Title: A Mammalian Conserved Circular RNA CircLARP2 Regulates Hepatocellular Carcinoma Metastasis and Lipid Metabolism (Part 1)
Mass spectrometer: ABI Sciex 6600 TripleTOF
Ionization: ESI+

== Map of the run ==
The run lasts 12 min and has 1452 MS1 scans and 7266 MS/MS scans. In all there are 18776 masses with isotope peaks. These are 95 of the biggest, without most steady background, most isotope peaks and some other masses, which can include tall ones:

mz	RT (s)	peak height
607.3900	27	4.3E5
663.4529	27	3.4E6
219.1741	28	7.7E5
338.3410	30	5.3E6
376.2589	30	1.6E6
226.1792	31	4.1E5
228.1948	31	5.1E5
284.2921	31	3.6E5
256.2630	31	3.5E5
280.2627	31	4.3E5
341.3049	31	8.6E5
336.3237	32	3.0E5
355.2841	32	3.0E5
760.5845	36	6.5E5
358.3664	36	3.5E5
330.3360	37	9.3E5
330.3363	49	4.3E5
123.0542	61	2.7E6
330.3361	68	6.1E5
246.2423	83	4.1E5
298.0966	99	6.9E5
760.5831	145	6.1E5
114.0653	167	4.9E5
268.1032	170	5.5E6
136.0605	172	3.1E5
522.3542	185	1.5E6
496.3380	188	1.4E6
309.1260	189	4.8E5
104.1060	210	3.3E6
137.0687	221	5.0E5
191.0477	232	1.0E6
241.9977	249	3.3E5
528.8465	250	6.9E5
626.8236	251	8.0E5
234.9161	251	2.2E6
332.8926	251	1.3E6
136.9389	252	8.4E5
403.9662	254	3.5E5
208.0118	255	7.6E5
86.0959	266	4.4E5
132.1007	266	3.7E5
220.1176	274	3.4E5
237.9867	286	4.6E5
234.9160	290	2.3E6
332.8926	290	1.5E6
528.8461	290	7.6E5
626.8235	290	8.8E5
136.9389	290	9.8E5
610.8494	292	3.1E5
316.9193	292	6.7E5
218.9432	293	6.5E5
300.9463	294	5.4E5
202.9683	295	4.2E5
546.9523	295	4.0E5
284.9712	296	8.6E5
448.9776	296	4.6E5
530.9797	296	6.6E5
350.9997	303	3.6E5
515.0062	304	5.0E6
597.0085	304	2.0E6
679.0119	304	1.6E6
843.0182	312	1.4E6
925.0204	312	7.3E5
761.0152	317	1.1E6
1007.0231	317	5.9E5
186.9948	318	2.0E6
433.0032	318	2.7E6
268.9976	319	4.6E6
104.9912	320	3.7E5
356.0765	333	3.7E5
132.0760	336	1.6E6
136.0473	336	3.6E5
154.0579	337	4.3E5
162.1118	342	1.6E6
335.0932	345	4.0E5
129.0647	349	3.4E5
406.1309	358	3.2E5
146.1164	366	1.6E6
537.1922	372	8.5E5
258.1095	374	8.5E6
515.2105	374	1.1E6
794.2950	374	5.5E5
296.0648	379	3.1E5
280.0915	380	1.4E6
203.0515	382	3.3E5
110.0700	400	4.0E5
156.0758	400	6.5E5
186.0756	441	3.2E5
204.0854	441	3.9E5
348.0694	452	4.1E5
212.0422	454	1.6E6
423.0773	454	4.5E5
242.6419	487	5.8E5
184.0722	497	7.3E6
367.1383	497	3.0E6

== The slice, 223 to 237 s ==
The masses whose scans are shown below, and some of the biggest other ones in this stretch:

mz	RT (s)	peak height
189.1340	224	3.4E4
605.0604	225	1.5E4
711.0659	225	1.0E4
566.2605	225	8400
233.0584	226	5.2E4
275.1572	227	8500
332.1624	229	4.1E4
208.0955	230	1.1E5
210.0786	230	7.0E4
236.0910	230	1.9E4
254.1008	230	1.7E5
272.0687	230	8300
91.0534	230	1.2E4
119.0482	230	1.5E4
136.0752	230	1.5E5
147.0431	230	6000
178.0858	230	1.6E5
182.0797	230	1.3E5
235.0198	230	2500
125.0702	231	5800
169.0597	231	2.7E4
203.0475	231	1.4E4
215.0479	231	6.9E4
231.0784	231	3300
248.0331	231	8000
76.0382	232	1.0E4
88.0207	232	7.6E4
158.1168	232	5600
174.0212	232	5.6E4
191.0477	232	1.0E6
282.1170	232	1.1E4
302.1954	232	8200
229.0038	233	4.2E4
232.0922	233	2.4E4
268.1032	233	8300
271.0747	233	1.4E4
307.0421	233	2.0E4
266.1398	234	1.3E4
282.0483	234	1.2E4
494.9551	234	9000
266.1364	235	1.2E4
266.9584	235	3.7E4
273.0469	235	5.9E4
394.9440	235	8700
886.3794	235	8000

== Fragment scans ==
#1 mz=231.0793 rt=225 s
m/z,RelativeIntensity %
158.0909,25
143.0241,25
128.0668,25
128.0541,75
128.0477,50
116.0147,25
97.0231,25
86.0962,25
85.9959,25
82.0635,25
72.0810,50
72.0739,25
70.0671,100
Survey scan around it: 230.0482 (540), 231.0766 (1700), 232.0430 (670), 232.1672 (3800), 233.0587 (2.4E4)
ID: Best ion formula, uncertain: C9H15N2O3S+. Another ion of the same compound would help confirm this.

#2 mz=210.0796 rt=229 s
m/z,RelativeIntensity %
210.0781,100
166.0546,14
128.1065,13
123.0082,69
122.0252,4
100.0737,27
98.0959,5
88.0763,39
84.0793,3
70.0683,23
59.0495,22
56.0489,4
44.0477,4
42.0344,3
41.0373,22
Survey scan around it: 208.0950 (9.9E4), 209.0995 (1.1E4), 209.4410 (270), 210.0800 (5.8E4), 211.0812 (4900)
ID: Likely 3[N-Morpholino]propane sulfonic acid, O=S(=O)(O)CCCN1CCOCC1 (C7H15NO4S, [M+H]+).

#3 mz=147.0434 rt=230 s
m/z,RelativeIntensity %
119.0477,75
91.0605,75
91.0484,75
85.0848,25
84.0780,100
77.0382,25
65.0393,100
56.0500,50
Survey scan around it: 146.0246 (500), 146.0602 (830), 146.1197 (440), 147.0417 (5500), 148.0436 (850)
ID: Best ion formula, uncertain: C9H7O2+. May be an in-source fragment. Much of the strong signal is not assigned to this ion.

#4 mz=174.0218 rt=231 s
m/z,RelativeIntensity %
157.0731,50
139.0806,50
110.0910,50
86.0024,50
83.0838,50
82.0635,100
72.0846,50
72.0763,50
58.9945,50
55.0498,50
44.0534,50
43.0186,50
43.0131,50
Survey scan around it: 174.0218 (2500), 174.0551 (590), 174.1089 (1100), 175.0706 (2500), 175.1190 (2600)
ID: Ion formula C6H8NO3S+; adduct and structure open. Another ion of the same compound would help confirm this. Much of the strong signal is not assigned to this ion.

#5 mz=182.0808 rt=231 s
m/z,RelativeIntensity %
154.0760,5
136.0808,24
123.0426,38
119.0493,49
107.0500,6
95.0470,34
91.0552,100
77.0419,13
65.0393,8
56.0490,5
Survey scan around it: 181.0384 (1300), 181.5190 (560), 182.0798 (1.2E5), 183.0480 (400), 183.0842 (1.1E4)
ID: Level 2: Tyrosine | C9H11NO3 | [M+H]+ | C(N)(Cc1ccc(O)cc1)C(=O)O. Class: Organic acids and derivatives / Carboxylic acids and derivatives.
Fragment ions:
- 91.0552 C7H7+ benzyl/tropylium
- 107.0500 C7H7O+ hydroxybenzyl
- 119.0493 C8H7O+ (loss of CH5NO2)
- 123.0426 C7H7O2+ (loss of C2H5NO)

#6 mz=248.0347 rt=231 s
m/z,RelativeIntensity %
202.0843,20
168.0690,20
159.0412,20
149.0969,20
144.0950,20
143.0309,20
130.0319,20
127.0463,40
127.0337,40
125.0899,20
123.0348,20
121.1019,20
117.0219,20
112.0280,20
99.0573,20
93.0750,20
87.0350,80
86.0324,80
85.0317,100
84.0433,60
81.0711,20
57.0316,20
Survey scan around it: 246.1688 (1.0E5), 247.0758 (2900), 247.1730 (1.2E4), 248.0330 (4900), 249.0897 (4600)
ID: Comes out with scan 2, and together they fit one molecule, C7H15NO4S, as [M+H]+ there and [M+K]+ here. The ion is then C7H15KNO4S+.

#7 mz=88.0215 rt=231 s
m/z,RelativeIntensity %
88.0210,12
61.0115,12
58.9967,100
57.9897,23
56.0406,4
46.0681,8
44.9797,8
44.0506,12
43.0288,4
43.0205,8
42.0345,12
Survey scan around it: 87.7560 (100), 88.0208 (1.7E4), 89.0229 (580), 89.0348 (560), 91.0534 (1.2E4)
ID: Ion formula C3H6NS+; adduct and structure open. May be an in-source fragment. Much of the strong signal is not assigned to this ion.

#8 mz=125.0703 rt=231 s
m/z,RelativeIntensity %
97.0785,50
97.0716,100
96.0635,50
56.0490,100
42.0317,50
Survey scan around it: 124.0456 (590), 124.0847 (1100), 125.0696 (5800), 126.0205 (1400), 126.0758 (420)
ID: Ion formula C6H9N2O+; adduct and structure open. This scan alone may not settle the call.

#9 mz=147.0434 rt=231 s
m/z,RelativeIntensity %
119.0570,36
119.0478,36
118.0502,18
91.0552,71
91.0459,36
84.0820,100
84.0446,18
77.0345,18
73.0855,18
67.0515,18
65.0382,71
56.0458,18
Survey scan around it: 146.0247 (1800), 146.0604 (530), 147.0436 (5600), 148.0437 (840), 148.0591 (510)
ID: Precursor loses CO to 119.0478. By mass alone: 84.0446 C4H6NO+.

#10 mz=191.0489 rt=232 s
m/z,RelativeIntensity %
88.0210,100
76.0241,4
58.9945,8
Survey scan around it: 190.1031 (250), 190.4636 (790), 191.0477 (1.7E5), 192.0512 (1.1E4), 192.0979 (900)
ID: C6H11N2O3S+; most likely C6H10N2O3S as [M+H]+. No structure assigned. Confidence 0.98. Likely class: Carboxylic acids and derivatives.
Fragment ions:
- 58.9945 C2H3S+
- 88.0210 C3H6NS+
Chance of each structure for C6H10N2O3S [M+H]+:
- 22% 2-[[(4R)-1,3-thiazolidine-4-carbonyl]amino]acetic acid, O=C(O)CNC(=O)C1CSCN1 (in silico)
- 78% something else

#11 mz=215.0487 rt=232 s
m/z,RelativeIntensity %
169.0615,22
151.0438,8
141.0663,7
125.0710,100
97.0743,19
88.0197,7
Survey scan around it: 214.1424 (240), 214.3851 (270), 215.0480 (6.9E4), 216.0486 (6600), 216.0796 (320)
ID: Best ion formula, uncertain: C8H11N2O3S+. Confidence 0.80.
Fragment ions:
- 125.0710 C6H9N2O+ (loss of C2H2O2S)
- 141.0663 C6H9N2O2+ (loss of C2H2OS)
- 169.0615 C7H9N2O3+ (loss of CH2S)

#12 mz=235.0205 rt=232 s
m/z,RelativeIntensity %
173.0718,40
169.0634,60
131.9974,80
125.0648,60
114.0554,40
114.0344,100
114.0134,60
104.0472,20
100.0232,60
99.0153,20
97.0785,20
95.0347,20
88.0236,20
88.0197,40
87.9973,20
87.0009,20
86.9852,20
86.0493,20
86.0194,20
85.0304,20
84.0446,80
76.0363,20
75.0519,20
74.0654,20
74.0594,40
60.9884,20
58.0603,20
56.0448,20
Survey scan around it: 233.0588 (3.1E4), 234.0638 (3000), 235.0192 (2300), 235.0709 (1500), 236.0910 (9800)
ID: By mass alone: 74.0594 C3H8NO+.

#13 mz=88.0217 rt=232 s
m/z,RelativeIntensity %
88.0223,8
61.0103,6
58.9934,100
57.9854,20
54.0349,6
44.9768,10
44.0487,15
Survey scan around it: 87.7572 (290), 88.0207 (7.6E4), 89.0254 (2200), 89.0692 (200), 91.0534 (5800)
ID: Elutes with scan 10, whose fragments include this mass, so it may be a piece formed before the scan. Without that clue: Ion formula C3H6NS+; adduct and structure open. May be an in-source fragment. Confidence 0.97.
Fragment ions:
- 44.0487 C2H6N+ (loss of CS)
- 54.0349 C3H4N+ (loss of H2S)
- 58.9934 C2H3S+ (loss of CH3N)
- 61.0103 C2H5S+ (loss of HCN)
- 88.0223 C3H6NS+ (precursor)

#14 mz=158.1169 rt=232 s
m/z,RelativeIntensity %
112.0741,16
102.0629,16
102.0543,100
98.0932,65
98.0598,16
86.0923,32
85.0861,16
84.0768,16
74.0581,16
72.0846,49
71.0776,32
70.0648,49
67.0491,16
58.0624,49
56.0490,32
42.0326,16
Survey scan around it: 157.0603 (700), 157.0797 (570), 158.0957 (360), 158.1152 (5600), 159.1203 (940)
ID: Precursor loses C2H6O to 112.0741, C4H8 to 102.0543. By mass alone: 102.0543 C4H8NO2+, 70.0648 C4H8N+, 56.0490 C3H6N+, 42.0326 C2H4N+.

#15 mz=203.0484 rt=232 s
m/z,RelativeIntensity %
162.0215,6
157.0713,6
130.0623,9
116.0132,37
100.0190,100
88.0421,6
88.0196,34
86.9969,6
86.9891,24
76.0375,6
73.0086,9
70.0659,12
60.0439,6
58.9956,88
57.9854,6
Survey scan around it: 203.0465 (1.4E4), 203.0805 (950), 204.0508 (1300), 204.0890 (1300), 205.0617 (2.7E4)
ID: C7H11N2O3S+; most likely C7H10N2O3S as [M+H]+. No structure assigned. Confidence 0.72. Likely class: Carboxylic acids and derivatives.
Fragment ions:
- 58.9956 C2H3S+
- 60.0439 C2H6NO+
- 70.0659 C4H8N+
- 86.9891 C3H3OS+
- 162.0215 C5H8NO3S+ (loss of C2H3N)
Chance of each structure for C7H10N2O3S [M+H]+:
- 19% CC1=NC(C(=O)NCC(=O)O)CS1 (in silico)
- 81% something else

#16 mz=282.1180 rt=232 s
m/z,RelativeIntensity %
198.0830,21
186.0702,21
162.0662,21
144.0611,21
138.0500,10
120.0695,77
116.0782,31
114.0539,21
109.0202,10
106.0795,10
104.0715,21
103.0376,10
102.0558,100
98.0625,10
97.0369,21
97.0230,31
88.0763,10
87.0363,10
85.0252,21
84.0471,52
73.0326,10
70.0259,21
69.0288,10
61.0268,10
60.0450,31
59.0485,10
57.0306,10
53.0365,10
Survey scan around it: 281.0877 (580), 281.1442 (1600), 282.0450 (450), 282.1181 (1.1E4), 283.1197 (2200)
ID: Precursor loses C6H12O6 to 102.0558. By mass alone: 104.0715 C4H10NO2+, 103.0376 C4H7O3+, 102.0558 C4H8NO2+, 88.0763 C4H10NO+, 60.0450 C2H6NO+, 59.0485 C3H7O+.

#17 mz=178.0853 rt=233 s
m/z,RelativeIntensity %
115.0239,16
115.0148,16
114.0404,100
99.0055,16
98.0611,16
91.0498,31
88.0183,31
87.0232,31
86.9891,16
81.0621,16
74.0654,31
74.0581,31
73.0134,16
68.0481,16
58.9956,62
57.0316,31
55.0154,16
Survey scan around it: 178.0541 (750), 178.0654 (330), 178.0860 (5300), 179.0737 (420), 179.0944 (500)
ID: Best ion formula, uncertain: C10H12NO2+. This scan alone may not settle the call. Much of the strong signal is not assigned to this ion.

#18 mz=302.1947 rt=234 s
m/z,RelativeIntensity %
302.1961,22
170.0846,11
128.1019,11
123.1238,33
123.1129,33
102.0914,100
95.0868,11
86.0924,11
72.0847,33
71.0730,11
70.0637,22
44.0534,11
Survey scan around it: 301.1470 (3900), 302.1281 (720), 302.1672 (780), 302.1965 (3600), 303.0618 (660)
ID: Tentatively CC1(C)CC(OC(=O)CCC(=O)O)CC(C)(C)N1CCO (C15H27NO5, [M+H]+). This scan alone may not settle the call. Confidence 0.60.
Fragment ions:
- 70.0637 C4H8N+
- 95.0868 C7H11+
- 102.0914 C5H12NO+
- 302.1961 C15H28NO5+ (precursor)
Chance of each structure for C15H27NO5 [M+H]+:
- 60% CC1(C)CC(OC(=O)CCC(=O)O)CC(C)(C)N1CCO
- 4% CC1(C)CC(O)CC(C)(C)N1CCOC(=O)CCC(=O)O
- 3% CCON1C(C)(C)CC(OC(=O)CCC(=O)O)CC1(C)C
- 3% CC(O)N1C(C)(C)CC(OC(=O)CCC(=O)O)CC1(C)C
- 30% something else

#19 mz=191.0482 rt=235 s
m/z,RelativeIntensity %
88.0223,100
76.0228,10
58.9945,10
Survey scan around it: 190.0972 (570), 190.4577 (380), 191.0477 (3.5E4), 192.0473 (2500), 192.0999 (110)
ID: C6H11N2O3S+; most likely C6H10N2O3S as [M+H]+. No structure assigned. Confidence 0.98. Likely class: Carboxylic acids and derivatives.
Fragment ions:
- 58.9945 C2H3S+
- 76.0228 C2H6NS+
- 88.0223 C3H6NS+
Chance of each structure for C6H10N2O3S [M+H]+:
- 22% 2-[[(4R)-1,3-thiazolidine-4-carbonyl]amino]acetic acid, O=C(O)CNC(=O)C1CSCN1 (in silico)
- 78% something else

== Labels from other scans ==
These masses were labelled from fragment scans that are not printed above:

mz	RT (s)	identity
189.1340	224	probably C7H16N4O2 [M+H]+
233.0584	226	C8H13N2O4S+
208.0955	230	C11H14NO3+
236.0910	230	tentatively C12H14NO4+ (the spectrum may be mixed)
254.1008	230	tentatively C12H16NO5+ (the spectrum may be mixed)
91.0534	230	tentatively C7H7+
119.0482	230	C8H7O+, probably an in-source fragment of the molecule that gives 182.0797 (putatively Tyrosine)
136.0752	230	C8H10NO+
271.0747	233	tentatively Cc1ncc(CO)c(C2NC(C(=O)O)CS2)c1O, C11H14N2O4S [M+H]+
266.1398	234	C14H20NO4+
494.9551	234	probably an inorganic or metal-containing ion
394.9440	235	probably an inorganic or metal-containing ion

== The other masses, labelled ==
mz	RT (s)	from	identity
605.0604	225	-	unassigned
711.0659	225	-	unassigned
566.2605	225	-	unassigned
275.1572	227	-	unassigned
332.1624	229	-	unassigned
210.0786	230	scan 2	likely 3[N-Morpholino]propane sulfonic acid, C7H15NO4S [M+H]+, usually a lab contaminant
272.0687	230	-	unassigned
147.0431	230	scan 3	tentatively C9H7O2+ (the spectrum may be mixed)
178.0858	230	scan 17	tentatively C10H12NO2+ (the spectrum may be mixed)
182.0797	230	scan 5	putatively Tyrosine, C9H11NO3 [M+H]+
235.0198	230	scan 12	unassigned
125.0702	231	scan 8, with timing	C6H9N2O+, probably an in-source fragment of the molecule that gives 215.0479 (tentatively C8H11N2O3S+)
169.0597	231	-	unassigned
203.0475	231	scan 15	probably C7H10N2O3S [M+H]+
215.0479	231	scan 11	tentatively C8H11N2O3S+
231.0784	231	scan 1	tentatively C9H15N2O3S+
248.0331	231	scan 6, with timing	probably [M+K]+ of the molecule that gives 210.0786 (likely 3[N-Morpholino]propane sulfonic acid), usually a lab contaminant
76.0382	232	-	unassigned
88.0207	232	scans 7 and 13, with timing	C3H6NS+, probably an in-source fragment of the molecule that gives 191.0477 (C6H10N2O3S)
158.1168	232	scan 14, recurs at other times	unassigned (perhaps background, or a peak's tail)
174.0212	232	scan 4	probably C6H8NO3S+ (the spectrum may be mixed)
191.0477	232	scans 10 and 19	probably C6H10N2O3S [M+H]+
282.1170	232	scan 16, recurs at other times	unassigned (perhaps background, or a peak's tail)
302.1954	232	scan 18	tentatively CC1(C)CC(OC(=O)CCC(=O)O)CC(C)(C)N1CCO, C15H27NO5 [M+H]+, usually a lab contaminant
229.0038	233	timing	probably [M+K]+ of the molecule that gives 191.0477 (C6H10N2O3S)
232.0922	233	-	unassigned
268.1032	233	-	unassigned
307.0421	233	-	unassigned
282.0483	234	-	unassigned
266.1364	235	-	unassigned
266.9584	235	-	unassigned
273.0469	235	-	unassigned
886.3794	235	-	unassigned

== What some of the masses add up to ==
- At 230 s, 2 masses probably come from one molecule, likely 3[N-Morpholino]propane sulfonic acid (C7H15NO4S), usually a lab contaminant: 210.0786 [M+H]+ and 248.0331 [M+K]+.
- At 230 s, 2 masses probably come from one molecule, putatively Tyrosine (C9H11NO3): 182.0797 [M+H]+ and 119.0482 fragment.
- At 232 s, 3 masses probably come from one molecule, C6H10N2O3S: 191.0477 [M+H]+, 229.0038 [M+K]+ and 88.0207 fragment.